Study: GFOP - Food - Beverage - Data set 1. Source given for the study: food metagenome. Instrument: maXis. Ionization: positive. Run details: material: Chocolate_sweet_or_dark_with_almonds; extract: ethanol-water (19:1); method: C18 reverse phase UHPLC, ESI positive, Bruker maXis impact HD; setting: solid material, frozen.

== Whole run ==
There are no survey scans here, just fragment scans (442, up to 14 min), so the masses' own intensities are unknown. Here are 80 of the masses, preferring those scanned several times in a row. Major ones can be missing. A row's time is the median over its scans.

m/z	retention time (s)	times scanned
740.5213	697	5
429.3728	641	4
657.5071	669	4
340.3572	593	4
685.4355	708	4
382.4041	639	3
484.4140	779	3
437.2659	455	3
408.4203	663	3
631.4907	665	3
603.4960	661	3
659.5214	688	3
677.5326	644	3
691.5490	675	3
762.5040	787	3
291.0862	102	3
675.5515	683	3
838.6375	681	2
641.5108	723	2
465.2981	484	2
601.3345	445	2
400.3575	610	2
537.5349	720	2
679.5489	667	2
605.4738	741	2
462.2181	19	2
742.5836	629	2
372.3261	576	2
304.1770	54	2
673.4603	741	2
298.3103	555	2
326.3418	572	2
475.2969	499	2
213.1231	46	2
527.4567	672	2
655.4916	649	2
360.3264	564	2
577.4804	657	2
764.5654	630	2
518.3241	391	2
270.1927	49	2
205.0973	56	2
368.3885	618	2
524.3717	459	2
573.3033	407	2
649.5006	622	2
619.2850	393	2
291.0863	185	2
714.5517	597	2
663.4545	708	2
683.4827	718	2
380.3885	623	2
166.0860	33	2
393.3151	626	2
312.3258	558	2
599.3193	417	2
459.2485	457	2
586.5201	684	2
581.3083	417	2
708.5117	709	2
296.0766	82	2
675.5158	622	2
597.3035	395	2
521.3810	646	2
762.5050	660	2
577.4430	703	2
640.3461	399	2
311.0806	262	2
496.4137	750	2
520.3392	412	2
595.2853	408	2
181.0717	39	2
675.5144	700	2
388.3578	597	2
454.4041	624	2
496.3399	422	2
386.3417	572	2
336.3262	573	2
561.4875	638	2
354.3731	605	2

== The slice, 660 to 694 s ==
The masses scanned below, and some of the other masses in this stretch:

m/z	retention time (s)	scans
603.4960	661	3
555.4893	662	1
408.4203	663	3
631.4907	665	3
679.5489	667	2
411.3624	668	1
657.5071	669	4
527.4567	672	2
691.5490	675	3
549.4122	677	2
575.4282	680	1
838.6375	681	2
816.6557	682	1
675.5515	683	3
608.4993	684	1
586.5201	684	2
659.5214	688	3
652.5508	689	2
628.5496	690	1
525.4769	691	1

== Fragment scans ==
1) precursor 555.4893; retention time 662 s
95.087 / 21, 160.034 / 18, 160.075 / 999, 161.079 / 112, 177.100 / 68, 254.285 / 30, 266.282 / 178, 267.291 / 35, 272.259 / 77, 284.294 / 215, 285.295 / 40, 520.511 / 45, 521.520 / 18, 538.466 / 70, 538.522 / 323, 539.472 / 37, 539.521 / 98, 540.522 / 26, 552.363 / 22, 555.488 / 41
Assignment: [M+H]+ of C36H62N2O2; probably N-[2-(5-hydroxy-1H-indol-3-yl)ethyl]hexacosanamide, CCCCCCCCCCCCCCCCCCCCCCCCCC(=O)NCCc1c[nH]c2ccc(O)cc12 or a near isomer. Confidence 0.72. Likely class: Indoles and derivatives.
Annotated peaks:
- 160.075 C10H10NO+
- 266.282 C18H36N+
- 284.294 C18H38NO+
- 555.488 C36H63N2O2+ precursor

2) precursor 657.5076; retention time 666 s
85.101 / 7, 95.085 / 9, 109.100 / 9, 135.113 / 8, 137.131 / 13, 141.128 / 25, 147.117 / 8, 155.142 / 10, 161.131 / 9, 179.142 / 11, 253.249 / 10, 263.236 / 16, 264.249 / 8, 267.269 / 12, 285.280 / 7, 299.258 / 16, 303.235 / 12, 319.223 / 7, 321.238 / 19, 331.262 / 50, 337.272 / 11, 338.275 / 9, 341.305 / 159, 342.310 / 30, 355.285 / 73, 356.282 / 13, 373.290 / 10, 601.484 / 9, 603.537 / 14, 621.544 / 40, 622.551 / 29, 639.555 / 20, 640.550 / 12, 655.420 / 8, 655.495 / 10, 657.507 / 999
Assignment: Best ion formula, uncertain: C39H70NaO6+.
Annotated peaks:
- 85.101 C6H13+
- 95.085 C7H11+
- 109.100 C8H13+
- 137.131 C10H17+
- 141.128 C9H17O+
- 155.142 C10H19O+
- 161.131 C12H17+
- 179.142 C12H19O+
- 263.236 C18H31O+
- 299.258 C18H35O3+
- 319.223 C18H32NaO3+
- 321.238 C18H34NaO3+
- 331.262 C22H35O2+
- 337.272 C21H37O3+
- 341.305 C21H41O3+
- 657.507 C39H70NaO6+ precursor

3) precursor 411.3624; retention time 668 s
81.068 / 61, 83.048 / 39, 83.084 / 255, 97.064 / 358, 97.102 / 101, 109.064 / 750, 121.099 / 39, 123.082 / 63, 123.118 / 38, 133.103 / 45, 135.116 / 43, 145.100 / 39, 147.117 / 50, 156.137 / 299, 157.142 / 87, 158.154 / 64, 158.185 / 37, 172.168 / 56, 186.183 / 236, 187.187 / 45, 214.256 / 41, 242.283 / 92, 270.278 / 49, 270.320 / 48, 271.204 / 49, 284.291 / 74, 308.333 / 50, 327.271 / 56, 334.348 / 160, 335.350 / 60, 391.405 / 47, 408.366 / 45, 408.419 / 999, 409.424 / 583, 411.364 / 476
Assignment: Ion formula C29H47O+; adduct and structure open. A better scan would help confirm this.

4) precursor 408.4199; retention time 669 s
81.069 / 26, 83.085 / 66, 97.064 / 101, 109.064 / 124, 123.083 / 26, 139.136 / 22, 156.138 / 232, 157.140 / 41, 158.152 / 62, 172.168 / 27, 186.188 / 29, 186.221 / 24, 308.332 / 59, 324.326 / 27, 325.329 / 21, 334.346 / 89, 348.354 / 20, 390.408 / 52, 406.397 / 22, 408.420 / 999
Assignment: Best ion formula, uncertain: C27H54NO+. Confidence 0.90.
Annotated peaks:
- 81.069 C6H9+
- 83.085 C6H11+
- 97.064 C6H9O+
- 109.064 C7H9O+
- 156.138 C9H18NO+
- 172.168 C10H22NO+
- 186.221 C12H28N+
- 334.346 C23H44N+ loss of C4H10O
- 390.408 C27H52N+ loss of H2O
- 408.420 C27H54NO+ precursor

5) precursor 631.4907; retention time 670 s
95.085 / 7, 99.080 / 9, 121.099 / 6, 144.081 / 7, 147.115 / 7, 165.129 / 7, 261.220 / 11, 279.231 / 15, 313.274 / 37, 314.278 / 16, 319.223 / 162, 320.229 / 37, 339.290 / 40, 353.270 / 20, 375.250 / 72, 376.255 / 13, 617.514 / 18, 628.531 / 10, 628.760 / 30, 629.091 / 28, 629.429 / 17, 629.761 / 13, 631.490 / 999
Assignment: Best ion formula, uncertain: C37H68NaO6+. A better scan would help confirm this.

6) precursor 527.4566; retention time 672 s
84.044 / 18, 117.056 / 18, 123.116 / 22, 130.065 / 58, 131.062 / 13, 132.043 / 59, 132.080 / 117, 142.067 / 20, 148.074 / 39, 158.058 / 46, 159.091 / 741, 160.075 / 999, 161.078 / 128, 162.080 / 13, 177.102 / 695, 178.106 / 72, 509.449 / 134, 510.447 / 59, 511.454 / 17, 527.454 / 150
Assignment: [M+H]+ of C34H58N2O2; probably N-lignoceroyl-5-hydroxytryptamide, CCCCCCCCCCCCCCCCCCCCCCCC(=O)NCCc1c[nH]c2ccc(O)cc12 or a near isomer. Confidence 0.79.
Annotated peaks:
- 130.065 C9H8N+
- 132.043 C8H6NO+
- 132.080 C9H10N+
- 159.091 C10H11N2+
- 160.075 C10H10NO+
- 177.102 C10H13N2O+
- 527.454 C34H59N2O2+ precursor

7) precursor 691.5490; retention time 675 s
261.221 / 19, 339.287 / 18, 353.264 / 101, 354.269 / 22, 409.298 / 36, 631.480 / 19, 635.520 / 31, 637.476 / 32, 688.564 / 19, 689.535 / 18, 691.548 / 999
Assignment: Best ion formula, uncertain: C40H76NaO7+.
Annotated peaks:
- 261.221 C18H29O+
- 353.264 C19H38NaO4+
- 691.548 C40H76NaO7+ precursor

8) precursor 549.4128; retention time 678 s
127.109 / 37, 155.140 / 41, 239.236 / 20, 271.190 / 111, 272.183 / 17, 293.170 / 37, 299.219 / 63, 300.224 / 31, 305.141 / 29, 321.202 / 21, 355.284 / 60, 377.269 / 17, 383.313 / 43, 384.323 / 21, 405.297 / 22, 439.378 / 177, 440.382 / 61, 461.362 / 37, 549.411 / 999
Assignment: Best ion formula, uncertain: C31H58NaO6+.
Annotated peaks:
- 239.236 C16H31O+
- 271.190 C15H27O4+
- 293.170 C15H26NaO4+
- 299.219 C15H32NaO4+
- 321.202 C17H30NaO4+
- 355.284 C21H39O4+
- 405.297 C23H42NaO4+
- 439.378 C27H51O4+
- 461.362 C29H49O4+
- 549.411 C31H58NaO6+ precursor

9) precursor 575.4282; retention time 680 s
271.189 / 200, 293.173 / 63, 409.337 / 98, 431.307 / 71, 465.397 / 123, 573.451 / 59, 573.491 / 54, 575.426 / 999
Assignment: Ion formula C33H60NaO6+; adduct and structure open. A better scan would help confirm this.

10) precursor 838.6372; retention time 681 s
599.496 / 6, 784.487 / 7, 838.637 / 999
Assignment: Best ion formula, uncertain: C46H89NNaO10+. A better scan would help confirm this.

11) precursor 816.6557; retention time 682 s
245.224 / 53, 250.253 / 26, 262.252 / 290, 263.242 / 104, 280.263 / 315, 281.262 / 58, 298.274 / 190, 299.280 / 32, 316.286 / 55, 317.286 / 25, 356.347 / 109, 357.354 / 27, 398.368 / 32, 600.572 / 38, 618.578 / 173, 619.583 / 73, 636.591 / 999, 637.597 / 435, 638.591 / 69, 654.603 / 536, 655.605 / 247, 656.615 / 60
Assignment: Tentatively the lipid HexCer 40:1;O4 (C46H89NO10, [M+H]+). Confidence 0.67.
Annotated peaks:
- 262.252 C18H32N+
- 280.263 C18H34NO+
- 298.274 C18H36NO2+
- 618.578 C40H76NO3+
- 636.591 C40H78NO4+
- 654.603 C40H80NO5+
- 656.615 C40H82NO5+

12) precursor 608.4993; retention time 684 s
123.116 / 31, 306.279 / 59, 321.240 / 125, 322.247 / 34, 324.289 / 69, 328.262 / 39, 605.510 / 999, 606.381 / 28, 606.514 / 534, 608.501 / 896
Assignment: Ion formula C38H67NNaO3+; adduct and structure open. Another ion of the same compound would help confirm this. Much of the strong signal is not assigned to this ion.

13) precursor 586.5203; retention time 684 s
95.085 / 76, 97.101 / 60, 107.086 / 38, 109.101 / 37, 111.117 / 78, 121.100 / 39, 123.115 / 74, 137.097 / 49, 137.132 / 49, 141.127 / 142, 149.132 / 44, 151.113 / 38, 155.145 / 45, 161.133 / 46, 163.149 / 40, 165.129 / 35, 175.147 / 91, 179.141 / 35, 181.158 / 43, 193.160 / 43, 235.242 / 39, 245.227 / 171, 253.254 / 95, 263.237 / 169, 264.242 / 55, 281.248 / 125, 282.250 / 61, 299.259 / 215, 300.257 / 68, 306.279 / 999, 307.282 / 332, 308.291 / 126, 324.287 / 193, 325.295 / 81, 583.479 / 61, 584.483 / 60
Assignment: Likely formula C38H67NO3 ([M+H]+, ion C38H68NO3+). Confidence 0.84. Likely class: Fatty Acyls. A better scan would help confirm this.
Annotated peaks:
- 95.085 C7H11+
- 97.101 C7H13+
- 111.117 C8H15+
- 123.115 C9H15+
- 137.132 C10H17+
- 141.127 C9H17O+
- 149.132 C11H17+
- 161.133 C12H17+
- 175.147 C13H19+
- 181.158 C12H21O+
- 299.259 C21H33N+•
- 306.279 C20H36NO+
- 324.287 C20H38NO2+
Candidates for C38H67NO3 [M+H]+, with the chance of each:
- CCCCCC=CCC=CCCCCCCCC(=O)NCCOC(=O)CCCCCCCC=CCC=CCCCCC (in silico), p=14%
- CCCCCC=CCC=CCCCCCCCC(=O)N(CCO)C(=O)CCCCCCCC=CCC=CCCCCC, p=11%
- none of these, p=75%

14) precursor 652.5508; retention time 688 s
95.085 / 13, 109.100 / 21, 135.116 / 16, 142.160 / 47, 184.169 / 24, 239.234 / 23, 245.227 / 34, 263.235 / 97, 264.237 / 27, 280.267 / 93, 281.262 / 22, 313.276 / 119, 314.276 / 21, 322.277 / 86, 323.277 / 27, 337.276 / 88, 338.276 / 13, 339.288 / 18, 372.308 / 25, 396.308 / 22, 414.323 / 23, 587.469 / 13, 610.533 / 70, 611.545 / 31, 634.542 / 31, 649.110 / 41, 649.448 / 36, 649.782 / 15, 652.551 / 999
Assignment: Best ion formula, uncertain: C39H74NO6+. A better scan would help confirm this.

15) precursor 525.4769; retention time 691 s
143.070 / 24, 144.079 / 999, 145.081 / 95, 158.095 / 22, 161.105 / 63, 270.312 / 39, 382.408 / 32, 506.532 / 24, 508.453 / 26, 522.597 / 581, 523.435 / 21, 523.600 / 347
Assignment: [M+H]+ of C35H60N2O; a weak lead is N-Pentacosanoyltryptamine, CCCCCCCCCCCCCCCCCCCCCCCCC(=O)NCCc1c[nH]c2ccccc12 or something close to it. Confidence 0.63. Likely class: Indoles and derivatives.
Annotated peaks:
- 144.079 C10H10N+

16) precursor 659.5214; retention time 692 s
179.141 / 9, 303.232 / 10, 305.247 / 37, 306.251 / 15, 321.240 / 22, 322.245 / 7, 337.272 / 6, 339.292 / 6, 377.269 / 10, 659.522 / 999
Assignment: Best ion formula, uncertain: C39H72NaO6+.
Annotated peaks:
- 303.232 C20H31O2+
- 305.247 C20H33O2+
- 321.240 C20H33O3+
- 337.272 C21H37O3+
- 377.269 C23H37O4+
- 659.522 C39H72NaO6+ precursor

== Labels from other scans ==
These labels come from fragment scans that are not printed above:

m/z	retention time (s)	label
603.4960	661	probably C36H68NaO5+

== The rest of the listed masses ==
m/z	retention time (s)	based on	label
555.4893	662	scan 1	likely N-[2-(5-hydroxy-1H-indol-3-yl)ethyl]hexacosanamide or an isomer, C36H62N2O2 [M+H]+
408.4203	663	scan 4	tentatively C27H54NO+
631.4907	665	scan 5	tentatively C37H68NaO6+
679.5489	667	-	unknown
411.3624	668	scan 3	probably C29H47O+
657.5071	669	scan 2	tentatively C39H70NaO6+
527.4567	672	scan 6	likely N-lignoceroyl-5-hydroxytryptamide or an isomer, C34H58N2O2 [M+H]+
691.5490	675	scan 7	tentatively C40H76NaO7+
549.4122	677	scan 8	tentatively C31H58NaO6+
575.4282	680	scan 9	probably C33H60NaO6+
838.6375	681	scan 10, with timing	probably [M+Na]+ of the molecule that gives 816.6557 (tentatively HexCer 40:1;O4)
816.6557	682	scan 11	tentatively HexCer 40:1;O4, C46H89NO10 [M+H]+
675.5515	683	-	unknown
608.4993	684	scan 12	probably C38H67NNaO3+ (the spectrum may be mixed)
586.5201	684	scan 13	probably C38H67NO3 [M+H]+
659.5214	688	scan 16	tentatively C39H72NaO6+
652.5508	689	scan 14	tentatively C39H74NO6+
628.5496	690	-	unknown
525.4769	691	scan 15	tentatively N-Pentacosanoyltryptamine or an isomer, C35H60N2O [M+H]+

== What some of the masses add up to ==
- At 682 s, 2 masses probably come from one molecule, tentatively HexCer 40:1;O4 (C46H89NO10): 816.6557 [M+H]+ and 838.6375 [M+Na]+.